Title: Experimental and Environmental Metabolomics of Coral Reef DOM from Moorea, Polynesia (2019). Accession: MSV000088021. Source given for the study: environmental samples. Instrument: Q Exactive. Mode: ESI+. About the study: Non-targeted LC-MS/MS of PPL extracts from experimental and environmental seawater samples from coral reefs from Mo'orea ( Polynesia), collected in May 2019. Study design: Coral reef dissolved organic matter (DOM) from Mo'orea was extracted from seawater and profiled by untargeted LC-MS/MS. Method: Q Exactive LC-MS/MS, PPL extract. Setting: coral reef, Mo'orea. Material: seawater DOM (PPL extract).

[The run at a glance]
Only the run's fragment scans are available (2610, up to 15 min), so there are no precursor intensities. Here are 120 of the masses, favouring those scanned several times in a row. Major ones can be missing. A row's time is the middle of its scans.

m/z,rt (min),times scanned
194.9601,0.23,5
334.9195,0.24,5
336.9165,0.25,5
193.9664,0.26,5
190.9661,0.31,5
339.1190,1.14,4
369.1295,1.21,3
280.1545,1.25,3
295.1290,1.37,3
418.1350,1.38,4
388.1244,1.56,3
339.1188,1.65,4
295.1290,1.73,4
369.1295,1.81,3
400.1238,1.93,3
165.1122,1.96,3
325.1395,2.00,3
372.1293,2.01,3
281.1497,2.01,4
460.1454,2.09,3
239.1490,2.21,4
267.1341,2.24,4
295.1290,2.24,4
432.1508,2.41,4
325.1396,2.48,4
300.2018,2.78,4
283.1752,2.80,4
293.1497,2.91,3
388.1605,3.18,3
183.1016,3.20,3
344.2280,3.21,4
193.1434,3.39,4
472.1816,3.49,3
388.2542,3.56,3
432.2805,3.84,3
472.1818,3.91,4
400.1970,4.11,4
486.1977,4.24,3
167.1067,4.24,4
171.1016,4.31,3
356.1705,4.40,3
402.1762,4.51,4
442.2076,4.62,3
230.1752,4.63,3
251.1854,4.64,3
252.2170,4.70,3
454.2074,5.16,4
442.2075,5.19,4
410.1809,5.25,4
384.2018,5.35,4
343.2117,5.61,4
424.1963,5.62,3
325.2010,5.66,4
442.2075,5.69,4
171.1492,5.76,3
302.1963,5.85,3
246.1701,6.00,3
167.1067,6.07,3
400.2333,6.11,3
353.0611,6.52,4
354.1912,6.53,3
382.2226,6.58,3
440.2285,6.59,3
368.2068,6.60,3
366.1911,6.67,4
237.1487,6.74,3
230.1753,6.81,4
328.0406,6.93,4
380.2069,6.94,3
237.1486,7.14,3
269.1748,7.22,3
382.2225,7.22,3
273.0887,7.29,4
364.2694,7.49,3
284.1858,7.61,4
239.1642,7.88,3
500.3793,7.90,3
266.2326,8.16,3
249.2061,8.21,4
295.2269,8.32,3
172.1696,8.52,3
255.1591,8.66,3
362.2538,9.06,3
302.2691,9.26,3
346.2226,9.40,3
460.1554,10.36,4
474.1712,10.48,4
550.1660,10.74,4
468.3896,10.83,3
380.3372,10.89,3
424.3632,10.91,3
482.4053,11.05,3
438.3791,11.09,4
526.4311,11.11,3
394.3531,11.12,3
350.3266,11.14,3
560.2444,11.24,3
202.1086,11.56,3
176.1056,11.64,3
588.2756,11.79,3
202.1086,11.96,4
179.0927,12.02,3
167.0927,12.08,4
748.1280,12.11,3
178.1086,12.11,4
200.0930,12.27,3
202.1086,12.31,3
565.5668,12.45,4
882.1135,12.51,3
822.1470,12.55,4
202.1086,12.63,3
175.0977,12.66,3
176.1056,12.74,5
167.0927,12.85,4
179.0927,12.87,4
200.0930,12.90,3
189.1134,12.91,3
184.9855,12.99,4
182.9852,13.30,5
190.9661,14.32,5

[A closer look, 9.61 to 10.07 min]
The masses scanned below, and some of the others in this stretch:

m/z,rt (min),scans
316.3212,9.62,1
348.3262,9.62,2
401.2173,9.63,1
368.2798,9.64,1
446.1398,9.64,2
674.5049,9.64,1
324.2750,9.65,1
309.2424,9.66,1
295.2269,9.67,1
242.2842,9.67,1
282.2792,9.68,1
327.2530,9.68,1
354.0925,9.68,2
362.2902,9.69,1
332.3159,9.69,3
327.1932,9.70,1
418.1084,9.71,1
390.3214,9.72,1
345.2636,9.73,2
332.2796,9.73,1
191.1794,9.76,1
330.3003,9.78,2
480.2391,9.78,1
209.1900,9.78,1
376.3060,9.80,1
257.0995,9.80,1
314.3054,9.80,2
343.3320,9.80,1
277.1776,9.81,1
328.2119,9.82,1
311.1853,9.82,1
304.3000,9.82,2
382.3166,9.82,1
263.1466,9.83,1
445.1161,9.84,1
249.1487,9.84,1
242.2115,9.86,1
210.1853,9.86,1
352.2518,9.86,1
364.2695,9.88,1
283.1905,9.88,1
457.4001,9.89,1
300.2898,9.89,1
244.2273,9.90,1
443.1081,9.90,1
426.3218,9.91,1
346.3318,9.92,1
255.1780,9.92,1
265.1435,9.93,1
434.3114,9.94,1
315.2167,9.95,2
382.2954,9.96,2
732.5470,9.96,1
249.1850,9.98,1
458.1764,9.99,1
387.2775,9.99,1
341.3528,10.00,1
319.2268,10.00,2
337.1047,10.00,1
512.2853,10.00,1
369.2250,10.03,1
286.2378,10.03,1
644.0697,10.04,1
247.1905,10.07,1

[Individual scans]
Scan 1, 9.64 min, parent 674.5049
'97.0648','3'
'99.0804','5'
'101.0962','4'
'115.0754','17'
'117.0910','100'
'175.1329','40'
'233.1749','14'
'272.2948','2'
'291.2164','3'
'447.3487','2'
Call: [M+NH4]+ of C33H68O12, probably PPG (11), CC(O)COC(C)COC(C)COC(C)COC(C)COC(C)COC(C)COC(C)COC(C)COC(C)COC(C)CO. Confidence 0.71. Likely class: Organooxygen compounds.
Structure candidates for C33H68O12 [M+NH4]+, most likely first: PPG (11), CC(O)COC(C)COC(C)COC(C)COC(C)COC(C)COC(C)COC(C)COC(C)COC(C)COC(C)CO (0.71); none of these (0.29)
Annotated peaks: 99.0804 C6H11O+; 101.0962 C6H13O+; 115.0754 C6H11O2+; 117.0910 C6H13O2+; 175.1329 C9H19O3+; 233.1749 C12H25O4+

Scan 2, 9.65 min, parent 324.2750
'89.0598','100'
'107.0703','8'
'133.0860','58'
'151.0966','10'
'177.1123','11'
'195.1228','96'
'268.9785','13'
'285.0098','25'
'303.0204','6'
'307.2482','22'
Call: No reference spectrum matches. Formula: undetermined. Neutral losses: NH3 to 307.2482. Fragments with one fitting formula: 151.0966 C6H15O4+, 107.0703 C4H11O3+, 89.0598 C4H9O2+. Often a marker: 89.0598 (polyethylene glycol unit); isomers are possible.

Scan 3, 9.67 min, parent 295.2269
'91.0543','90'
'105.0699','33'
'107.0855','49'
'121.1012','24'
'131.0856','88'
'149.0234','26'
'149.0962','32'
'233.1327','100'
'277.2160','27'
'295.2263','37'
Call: Composition C18H31O3+; not identified further. Confidence 1.00.
Annotated peaks: 91.0543 C7H7+; 105.0699 C8H9+ (loss of C10H22O3); 107.0855 C8H11+ (loss of C10H20O3); 121.1012 C9H13+ (loss of C9H18O3); 131.0856 C10H11+; 149.0962 C10H13O+ (loss of C8H18O2); 277.2160 C18H29O2+ (loss of H2O); 295.2263 C18H31O3+ precursor

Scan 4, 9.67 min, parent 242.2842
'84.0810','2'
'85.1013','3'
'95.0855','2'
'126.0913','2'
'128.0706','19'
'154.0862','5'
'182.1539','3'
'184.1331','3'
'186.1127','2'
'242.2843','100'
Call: Composition C16H36N+; not identified further. This scan alone may not settle the call.

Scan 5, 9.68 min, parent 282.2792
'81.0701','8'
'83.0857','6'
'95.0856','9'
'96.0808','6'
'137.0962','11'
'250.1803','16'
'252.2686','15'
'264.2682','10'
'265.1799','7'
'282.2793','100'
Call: Composition C18H36NO+; not identified further. Confidence 1.00.
Annotated peaks: 81.0701 C6H9+; 83.0857 C6H11+ (loss of C12H25NO); 95.0856 C7H11+ (loss of C11H25NO); 96.0808 C6H10N+ (loss of C12H26O); 137.0962 C9H13O+; 252.2686 C17H34N+ (loss of CH2O); 264.2682 C18H34N+ (loss of H2O); 282.2793 C18H36NO+ precursor

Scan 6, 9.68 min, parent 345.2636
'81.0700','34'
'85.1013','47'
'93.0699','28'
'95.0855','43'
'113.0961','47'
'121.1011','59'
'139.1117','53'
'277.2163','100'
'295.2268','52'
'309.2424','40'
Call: A weak lead: FA 18:1;O3 methyl ester, C19H36O5, [M+H]+. Confidence 0.54.
Annotated peaks: 81.0700 C6H9+; 85.1013 C6H13+; 93.0699 C7H9+; 95.0855 C7H11+; 113.0961 C7H13O+; 121.1011 C9H13+; 139.1117 C9H15O+; 277.2163 C18H29O2+; 295.2268 C18H31O3+; 309.2424 C19H33O3+ (loss of 2 H2O)

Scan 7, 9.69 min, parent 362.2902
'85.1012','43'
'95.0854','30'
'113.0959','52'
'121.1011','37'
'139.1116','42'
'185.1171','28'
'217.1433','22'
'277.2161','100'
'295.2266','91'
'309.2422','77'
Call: Elutes with scan 6, and together they fit one molecule, C19H36O5, as [M+H]+ there and [M+NH4]+ here. A weak lead: FA 18:1;O3 methyl ester, C19H36O5, [M+NH4]+. Confidence 0.56.
Annotated peaks: 85.1012 C6H13+; 95.0854 C7H11+; 113.0959 C7H13O+; 121.1011 C9H13+; 139.1116 C9H15O+; 185.1171 C10H17O3+; 217.1433 C11H21O4+ (loss of C8H19NO); 277.2161 C18H29O2+; 295.2266 C18H31O3+; 309.2422 C19H33O3+ (loss of 2 H2O + NH3)

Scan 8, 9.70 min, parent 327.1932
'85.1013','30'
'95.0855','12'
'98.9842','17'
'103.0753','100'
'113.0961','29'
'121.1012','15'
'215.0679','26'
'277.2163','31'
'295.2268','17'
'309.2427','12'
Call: Best ion formula, uncertain: C14H32O6P+. Confidence 0.75.
Annotated peaks: 85.1013 C6H13+; 95.0855 C7H11+; 98.9842 H4O4P+; 103.0753 C5H11O2+; 113.0961 C7H13O+; 121.1012 C9H13+; 215.0679 C6H16O6P+ (loss of C8H16)

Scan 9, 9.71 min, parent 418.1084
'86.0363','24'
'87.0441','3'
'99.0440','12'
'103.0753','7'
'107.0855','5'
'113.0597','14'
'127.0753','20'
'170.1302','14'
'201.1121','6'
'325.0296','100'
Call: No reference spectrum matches. Formula candidates: C11H26NNaO12P+ 0.11. Fragments with one fitting formula: 127.0753 C7H11O2+, 113.0597 C6H9O2+, 107.0855 C8H11+, 103.0753 C5H11O2+, 99.0440 C5H7O2+.

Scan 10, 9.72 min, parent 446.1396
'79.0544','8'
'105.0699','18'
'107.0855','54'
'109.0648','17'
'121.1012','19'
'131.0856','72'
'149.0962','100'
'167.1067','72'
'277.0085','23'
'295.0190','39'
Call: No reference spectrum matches. Formula: undetermined. Fragments with one fitting formula: 149.0962 C10H13O+, 131.0856 C10H11+, 121.1012 C9H13+, 109.0648 C7H9O+, 107.0855 C8H11+, 105.0699 C8H9+, 79.0544 C6H7+.

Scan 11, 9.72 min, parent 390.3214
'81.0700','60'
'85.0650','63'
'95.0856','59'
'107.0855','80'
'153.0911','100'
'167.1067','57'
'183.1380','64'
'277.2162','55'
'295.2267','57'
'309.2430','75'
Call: Ion C21H44NO5+, likely [M+NH4]+ of C21H40O5; structure open. This scan alone may not settle the call. Confidence 0.70.
Annotated peaks: 81.0700 C6H9+; 85.0650 C5H9O+; 95.0856 C7H11+; 107.0855 C8H11+; 153.0911 C9H13O2+; 167.1067 C10H15O2+; 183.1380 C11H19O2+; 277.2162 C18H29O2+; 295.2267 C18H31O3+; 309.2430 C19H33O3+

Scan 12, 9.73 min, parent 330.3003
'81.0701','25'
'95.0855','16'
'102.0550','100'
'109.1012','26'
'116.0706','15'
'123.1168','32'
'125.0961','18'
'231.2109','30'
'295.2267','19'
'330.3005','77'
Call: Ion C19H40NO3+, likely [M+H]+ of C19H39NO3; structure open. Confidence 0.72.
Structure candidates for C19H39NO3 [M+H]+, most likely first: CCCCCCCCCCCCCCCNC(C(=O)O)C(C)O (0.16); none of these (0.84)
Annotated peaks: 81.0701 C6H9+; 95.0855 C7H11+; 102.0550 C4H8NO2+; 109.1012 C8H13+; 116.0706 C5H10NO2+; 123.1168 C9H15+; 125.0961 C8H13O+; 231.2109 C17H27+; 330.3005 C19H40NO3+ precursor

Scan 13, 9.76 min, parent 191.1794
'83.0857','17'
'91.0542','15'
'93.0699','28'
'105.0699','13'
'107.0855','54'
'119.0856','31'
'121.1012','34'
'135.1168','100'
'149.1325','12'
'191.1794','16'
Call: Composition C14H23+; not identified further. Confidence 1.00.
Annotated peaks: 83.0857 C6H11+ (loss of C8H12); 91.0542 C7H7+ (loss of C7H16); 93.0699 C7H9+ (loss of C7H14); 105.0699 C8H9+ (loss of C6H14); 107.0855 C8H11+ (loss of C6H12); 119.0856 C9H11+ (loss of C5H12); 121.1012 C9H13+ (loss of C5H10); 135.1168 C10H15+ (loss of C4H8); 149.1325 C11H17+ (loss of C3H6); 191.1794 C14H23+ precursor

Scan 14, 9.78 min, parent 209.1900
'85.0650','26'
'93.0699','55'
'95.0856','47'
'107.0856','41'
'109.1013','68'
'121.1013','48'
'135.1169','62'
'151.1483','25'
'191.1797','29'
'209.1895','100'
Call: Composition C14H25O+; not identified further. Confidence 1.00.
Annotated peaks: 85.0650 C5H9O+ (loss of C9H16); 93.0699 C7H9+ (loss of C7H16O); 95.0856 C7H11+ (loss of C7H14O); 107.0856 C8H11+ (loss of C6H14O); 109.1013 C8H13+ (loss of C6H12O); 121.1013 C9H13+ (loss of C5H12O); 135.1169 C10H15+ (loss of C4H10O); 151.1483 C11H19+ (loss of C3H6O); 191.1797 C14H23+ (loss of H2O); 209.1895 C14H25O+ precursor

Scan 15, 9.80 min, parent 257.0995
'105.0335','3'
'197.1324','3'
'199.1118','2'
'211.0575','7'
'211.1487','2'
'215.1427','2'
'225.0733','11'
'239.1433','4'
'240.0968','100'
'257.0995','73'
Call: Ion C16H17OS+, likely [M+H]+ of C16H16OS; structure open. Confidence 0.90.
Structure candidates for C16H16OS [M+H]+, most likely first: 3-ethyl-8-methyl-6H-benzo[c]thiochromene 5-oxide, CCc1ccc2c(c1)S(=O)Cc1cc(C)ccc1-2 (0.04); 2,9,9-trimethylthioxanthene 10-oxide, Cc1ccc2c(c1)C(C)(C)c1ccccc1S2=O (0.03); CCc1ccc2c(c1)S(=O)c1cc(CC)ccc1-2 (in silico) (0.03); none of these (0.90)
Annotated peaks: 211.0575 C14H11S+ (loss of C2H6O); 225.0733 C15H13S+ (loss of CH4O); 240.0968 C16H16S+•; 257.0995 C16H17OS+ precursor

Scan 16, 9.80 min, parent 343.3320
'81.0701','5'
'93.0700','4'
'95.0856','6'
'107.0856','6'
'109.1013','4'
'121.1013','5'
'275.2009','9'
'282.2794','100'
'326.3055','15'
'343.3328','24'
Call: Ion C20H43N2O2+, likely [M+H]+ of C20H42N2O2; structure open. Confidence 0.98.
Annotated peaks: 81.0701 C6H9+; 93.0700 C7H9+; 95.0856 C7H11+; 107.0856 C8H11+; 109.1013 C8H13+; 121.1013 C9H13+; 282.2794 C18H36NO+ (loss of C2H7NO); 326.3055 C20H40NO2+ (loss of NH3); 343.3328 C20H43N2O2+ precursor

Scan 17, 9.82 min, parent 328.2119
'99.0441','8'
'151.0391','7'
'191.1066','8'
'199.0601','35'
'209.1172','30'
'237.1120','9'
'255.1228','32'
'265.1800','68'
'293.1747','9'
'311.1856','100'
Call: Ion C17H30NO5+, likely [M+NH4]+ of C17H26O5; structure open. Confidence 0.94.
Annotated peaks: 99.0441 C5H7O2+; 151.0391 C8H7O3+; 199.0601 C9H11O5+ (loss of C8H19N); 209.1172 C12H17O3+ (loss of C5H13NO2); 255.1228 C13H19O5+ (loss of C4H11N); 265.1800 C16H25O3+ (loss of CH5NO2); 293.1747 C17H25O4+ (loss of H2O + NH3); 311.1856 C17H27O5+ (loss of NH3)

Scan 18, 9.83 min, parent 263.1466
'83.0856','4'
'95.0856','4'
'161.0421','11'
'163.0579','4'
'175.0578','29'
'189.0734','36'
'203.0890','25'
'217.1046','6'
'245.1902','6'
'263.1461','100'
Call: Ion C16H23OS+, likely [M+H]+ of C16H22OS; structure open. Confidence 0.80.
Structure candidates for C16H22OS [M+H]+, most likely first: CC1(C)CCCC2(C)c3ccccc3S(=O)CC12 (in silico) (0.11); none of these (0.89)
Annotated peaks: 83.0856 C6H11+ (loss of C10H12OS); 95.0856 C7H11+ (loss of C9H12OS); 161.0421 C10H9S+ (loss of C6H14O); 163.0579 C10H11S+ (loss of C6H12O); 175.0578 C11H11S+ (loss of C5H12O); 189.0734 C12H13S+ (loss of C4H10O); 203.0890 C13H15S+ (loss of C3H8O); 217.1046 C14H17S+ (loss of C2H6O); 263.1461 C16H23OS+ precursor

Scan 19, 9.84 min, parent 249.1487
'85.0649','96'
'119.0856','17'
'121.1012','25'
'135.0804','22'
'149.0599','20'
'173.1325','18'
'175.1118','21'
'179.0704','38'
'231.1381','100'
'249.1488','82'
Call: Ion C15H21O3+, likely [M+H]+ of C15H20O3; structure open. Confidence 0.88.
Annotated peaks: 85.0649 C5H9O+ (loss of C10H12O2); 119.0856 C9H11+ (loss of C6H10O3); 121.1012 C9H13+ (loss of C6H8O3); 135.0804 C9H11O+ (loss of C6H10O2); 149.0599 C9H9O2+ (loss of C6H12O); 173.1325 C13H17+ (loss of C2H4O3); 175.1118 C12H15O+ (loss of C3H6O2); 179.0704 C10H11O3+ (loss of C5H10); 231.1381 C15H19O2+ (loss of H2O); 249.1488 C15H21O3+ precursor

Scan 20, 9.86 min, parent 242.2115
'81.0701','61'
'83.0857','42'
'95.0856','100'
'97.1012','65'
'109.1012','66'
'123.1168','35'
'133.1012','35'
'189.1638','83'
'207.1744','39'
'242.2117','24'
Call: Composition C14H28NO2+; not identified further. Confidence 1.00.
Annotated peaks: 81.0701 C6H9+ (loss of C8H19NO2); 83.0857 C6H11+ (loss of C8H17NO2); 95.0856 C7H11+ (loss of C7H17NO2); 97.1012 C7H13+ (loss of C7H15NO2); 109.1012 C8H13+ (loss of C6H15NO2); 123.1168 C9H15+ (loss of C5H13NO2); 133.1012 C10H13+; 189.1638 C14H21+ (loss of 2 H2O + NH3); 207.1744 C14H23O+ (loss of H2O + NH3); 242.2117 C14H28NO2+ precursor

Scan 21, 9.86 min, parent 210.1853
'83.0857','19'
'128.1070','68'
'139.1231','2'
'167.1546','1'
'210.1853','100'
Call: Ion C13H24NO+, likely [M+H]+ of C13H23NO; structure open. Confidence 0.91.
Annotated peaks: 83.0857 C6H11+ (loss of C7H13NO); 128.1070 C7H14NO+ (loss of C6H10); 210.1853 C13H24NO+ precursor

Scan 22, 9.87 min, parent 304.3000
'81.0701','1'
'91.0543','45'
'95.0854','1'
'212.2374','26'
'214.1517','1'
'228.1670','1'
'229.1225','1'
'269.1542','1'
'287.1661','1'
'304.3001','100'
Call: Composition C21H38N+; not identified further. Confidence 1.00. Likely class: Benzene and substituted derivatives.
Annotated peaks: 91.0543 C7H7+; 212.2374 C14H30N+ (loss of C7H8); 304.3001 C21H38N+ precursor

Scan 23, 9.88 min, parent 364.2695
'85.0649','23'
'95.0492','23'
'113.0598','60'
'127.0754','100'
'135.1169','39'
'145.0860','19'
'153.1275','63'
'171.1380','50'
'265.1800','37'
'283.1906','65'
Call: Ion C18H38NO6+, likely [M+NH4]+ of C18H34O6; structure open. Confidence 0.98.
Annotated peaks: 85.0649 C5H9O+; 95.0492 C6H7O+; 113.0598 C6H9O2+; 127.0754 C7H11O2+; 135.1169 C10H15+; 145.0860 C7H13O3+; 153.1275 C10H17O+; 171.1380 C10H19O2+ (loss of C8H19NO4); 265.1800 C16H25O3+; 283.1906 C16H27O4+

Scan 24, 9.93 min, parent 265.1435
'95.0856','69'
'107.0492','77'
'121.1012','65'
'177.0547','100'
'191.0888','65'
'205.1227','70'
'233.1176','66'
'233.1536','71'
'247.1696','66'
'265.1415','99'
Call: Ion C15H21O4+, likely [M+H]+ of C15H20O4; structure open. Confidence 0.84.
Annotated peaks: 95.0856 C7H11+ (loss of C8H10O4); 107.0492 C7H7O+ (loss of C8H14O3); 121.1012 C9H13+ (loss of C6H8O4); 177.0547 C10H9O3+ (loss of C5H12O); 205.1227 C13H17O2+ (loss of C2H4O2); 233.1176 C14H17O3+ (loss of CH4O); 265.1415 C15H21O4+ precursor

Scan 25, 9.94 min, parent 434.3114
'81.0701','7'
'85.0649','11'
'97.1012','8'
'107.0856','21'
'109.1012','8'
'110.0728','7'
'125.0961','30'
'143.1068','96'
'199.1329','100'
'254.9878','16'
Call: Ion C22H44NO7+, likely [M+NH4]+ of C22H40O7; structure open. Confidence 0.90.
Annotated peaks: 81.0701 C6H9+; 85.0649 C5H9O+; 97.1012 C7H13+; 107.0856 C8H11+; 109.1012 C8H13+; 125.0961 C8H13O+; 143.1068 C8H15O2+; 199.1329 C11H19O3+

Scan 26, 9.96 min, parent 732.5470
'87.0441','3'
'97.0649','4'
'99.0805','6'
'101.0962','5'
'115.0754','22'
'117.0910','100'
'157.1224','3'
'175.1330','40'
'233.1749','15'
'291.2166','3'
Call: [M+NH4]+ of C36H74O13, probably PPG (12), CC(O)COC(C)COC(C)COC(C)COC(C)COC(C)COC(C)COC(C)COC(C)COC(C)COC(C)COC(C)CO. Confidence 0.89. Likely class: Organooxygen compounds.
Structure candidates for C36H74O13 [M+NH4]+, most likely first: PPG (12), CC(O)COC(C)COC(C)COC(C)COC(C)COC(C)COC(C)COC(C)COC(C)COC(C)COC(C)COC(C)CO (0.89); none of these (0.11)
Annotated peaks: 99.0805 C6H11O+; 101.0962 C6H13O+; 115.0754 C6H11O2+; 117.0910 C6H13O2+; 175.1330 C9H19O3+; 233.1749 C12H25O4+

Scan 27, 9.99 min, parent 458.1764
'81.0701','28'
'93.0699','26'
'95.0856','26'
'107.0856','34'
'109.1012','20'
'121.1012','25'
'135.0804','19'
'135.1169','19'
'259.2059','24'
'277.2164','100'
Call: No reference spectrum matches. Formula candidates: C21H33NO6PS+ 0.11. Fragments with one fitting formula: 135.1169 C10H15+, 135.0804 C9H11O+, 121.1012 C9H13+, 109.1012 C8H13+, 107.0856 C8H11+, 95.0856 C7H11+, 93.0699 C7H9+, 81.0701 C6H9+.

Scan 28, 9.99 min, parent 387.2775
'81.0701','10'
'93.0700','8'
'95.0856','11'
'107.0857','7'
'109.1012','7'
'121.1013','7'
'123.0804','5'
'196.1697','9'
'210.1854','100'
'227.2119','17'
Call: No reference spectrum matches. Formula candidates: C21H40ClN2O2+ 0.13. Fragments with one fitting formula: 123.0804 C8H11O+, 121.1013 C9H13+, 109.1012 C8H13+, 107.0857 C8H11+, 95.0856 C7H11+, 93.0700 C7H9+, 81.0701 C6H9+.

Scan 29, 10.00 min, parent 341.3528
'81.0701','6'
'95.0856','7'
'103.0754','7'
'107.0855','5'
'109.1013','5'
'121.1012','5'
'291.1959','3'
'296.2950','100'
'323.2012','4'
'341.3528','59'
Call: [M+H]+ of C21H44N2O; a weak lead is N-[3-(dimethylamino)propyl]hexadecanamide, CCCCCCCCCCCCCCCC(=O)NCCCN(C)C or something close to it. Confidence 0.55.
Annotated peaks: 81.0701 C6H9+; 95.0856 C7H11+; 107.0855 C8H11+; 109.1013 C8H13+; 121.1012 C9H13+; 296.2950 C19H38NO+ (loss of C2H7N); 341.3528 C21H45N2O+ precursor

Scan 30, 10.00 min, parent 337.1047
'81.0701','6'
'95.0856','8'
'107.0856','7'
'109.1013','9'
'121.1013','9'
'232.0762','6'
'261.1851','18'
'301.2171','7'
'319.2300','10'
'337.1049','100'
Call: Best ion formula, uncertain: C18H18NaO5+. Confidence 0.61.
Annotated peaks: 81.0701 C6H9+; 95.0856 C7H11+; 107.0856 C8H11+; 109.1013 C8H13+; 121.1013 C9H13+; 337.1049 C18H18NaO5+ precursor

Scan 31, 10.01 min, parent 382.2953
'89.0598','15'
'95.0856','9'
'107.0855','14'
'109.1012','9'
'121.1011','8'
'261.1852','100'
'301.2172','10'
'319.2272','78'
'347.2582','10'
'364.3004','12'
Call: Ion C22H40NO4+, likely [M+NH4]+ of C22H36O4; structure open. Confidence 0.89.
Annotated peaks: 95.0856 C7H11+; 107.0855 C8H11+; 109.1012 C8H13+; 121.1011 C9H13+; 301.2172 C20H29O2+; 319.2272 C20H31O3+; 347.2582 C22H35O3+ (loss of H2O + NH3)

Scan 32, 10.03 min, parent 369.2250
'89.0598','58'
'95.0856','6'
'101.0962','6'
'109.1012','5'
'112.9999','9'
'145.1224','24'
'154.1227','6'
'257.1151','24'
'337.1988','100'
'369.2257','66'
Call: Ion C18H34NaO6+, likely [M+Na]+ of C18H34O6; structure open. Confidence 0.72.
Annotated peaks: 89.0598 C4H9O2+; 95.0856 C7H11+; 101.0962 C6H13O+; 109.1012 C8H13+; 145.1224 C8H17O2+; 337.1988 C17H30NaO5+ (loss of CH4O); 369.2257 C18H34NaO6+ precursor

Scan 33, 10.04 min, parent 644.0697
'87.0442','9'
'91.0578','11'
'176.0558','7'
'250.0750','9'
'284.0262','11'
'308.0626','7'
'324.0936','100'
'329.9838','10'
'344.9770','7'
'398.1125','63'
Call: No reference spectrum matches. Formula: undetermined. Fragments with one fitting formula: 87.0442 C4H7O2+.

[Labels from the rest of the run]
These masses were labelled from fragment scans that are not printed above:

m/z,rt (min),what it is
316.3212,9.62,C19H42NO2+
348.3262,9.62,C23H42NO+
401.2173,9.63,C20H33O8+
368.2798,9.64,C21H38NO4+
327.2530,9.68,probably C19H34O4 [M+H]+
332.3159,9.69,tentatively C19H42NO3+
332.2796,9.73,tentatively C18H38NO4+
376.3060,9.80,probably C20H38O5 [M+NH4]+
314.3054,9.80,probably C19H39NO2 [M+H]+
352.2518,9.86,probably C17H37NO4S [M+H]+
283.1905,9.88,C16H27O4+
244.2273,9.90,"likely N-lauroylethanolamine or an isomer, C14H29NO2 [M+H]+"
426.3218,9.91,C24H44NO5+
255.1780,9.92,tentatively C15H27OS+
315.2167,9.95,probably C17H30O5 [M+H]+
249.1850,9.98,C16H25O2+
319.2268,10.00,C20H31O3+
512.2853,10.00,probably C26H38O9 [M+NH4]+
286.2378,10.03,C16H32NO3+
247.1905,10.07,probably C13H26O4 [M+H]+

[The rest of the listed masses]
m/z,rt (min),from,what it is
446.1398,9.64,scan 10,unknown
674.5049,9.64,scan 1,"likely PPG (11), C33H68O12 [M+NH4]+, usually a lab contaminant"
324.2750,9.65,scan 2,unknown
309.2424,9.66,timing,probably [M+H-2H2O]+ of the molecule that gives 345.2636 (tentatively FA 18:1;O3 methyl ester)
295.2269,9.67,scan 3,C18H31O3+
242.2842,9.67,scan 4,probably C16H36N+
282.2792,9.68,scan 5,C18H36NO+
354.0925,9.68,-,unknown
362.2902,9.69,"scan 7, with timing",probably [M+NH4]+ of the molecule that gives 345.2636 (tentatively FA 18:1;O3 methyl ester)
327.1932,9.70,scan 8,tentatively C14H32O6P+
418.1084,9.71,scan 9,unknown
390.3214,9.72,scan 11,probably C21H40O5 [M+NH4]+
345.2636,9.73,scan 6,"tentatively FA 18:1;O3 methyl ester, C19H36O5 [M+H]+"
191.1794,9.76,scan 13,C14H23+
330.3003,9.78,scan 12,probably C19H39NO3 [M+H]+
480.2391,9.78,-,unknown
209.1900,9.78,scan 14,C14H25O+
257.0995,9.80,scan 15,probably C16H16OS [M+H]+
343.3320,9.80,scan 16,probably C20H42N2O2 [M+H]+
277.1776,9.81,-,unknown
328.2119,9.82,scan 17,probably C17H26O5 [M+NH4]+
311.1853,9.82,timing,probably [M+H]+ of the molecule that gives 328.2119 (C17H26O5)
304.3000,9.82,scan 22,C21H38N+
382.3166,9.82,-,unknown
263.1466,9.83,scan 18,probably C16H22OS [M+H]+
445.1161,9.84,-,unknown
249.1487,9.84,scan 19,probably C15H20O3 [M+H]+
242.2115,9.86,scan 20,C14H28NO2+
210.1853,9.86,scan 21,probably C13H23NO [M+H]+
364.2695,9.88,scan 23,probably C18H34O6 [M+NH4]+
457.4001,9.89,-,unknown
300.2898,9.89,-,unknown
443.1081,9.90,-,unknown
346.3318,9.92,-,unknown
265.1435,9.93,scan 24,probably C15H20O4 [M+H]+
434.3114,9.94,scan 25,probably C22H40O7 [M+NH4]+
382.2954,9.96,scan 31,probably C22H36O4 [M+NH4]+
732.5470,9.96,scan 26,"likely PPG (12), C36H74O13 [M+NH4]+, usually a lab contaminant"
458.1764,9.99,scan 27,unknown
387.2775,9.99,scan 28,unknown
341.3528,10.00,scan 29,"tentatively N-[3-(dimethylamino)propyl]hexadecanamide or an isomer, C21H44N2O [M+H]+, usually a lab contaminant"
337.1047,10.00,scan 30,tentatively C18H18NaO5+
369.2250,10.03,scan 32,probably C18H34O6 [M+Na]+
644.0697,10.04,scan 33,unknown

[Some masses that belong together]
- At 9.73 min, 3 masses probably come from one molecule, tentatively FA 18:1;O3 methyl ester (C19H36O5): 345.2636 [M+H]+, 362.2902 [M+NH4]+ and 309.2424 [M+H-2H2O]+.
- At 9.82 min, 2 masses probably come from one molecule, C17H26O5: 328.2119 [M+NH4]+ and 311.1853 [M+H]+.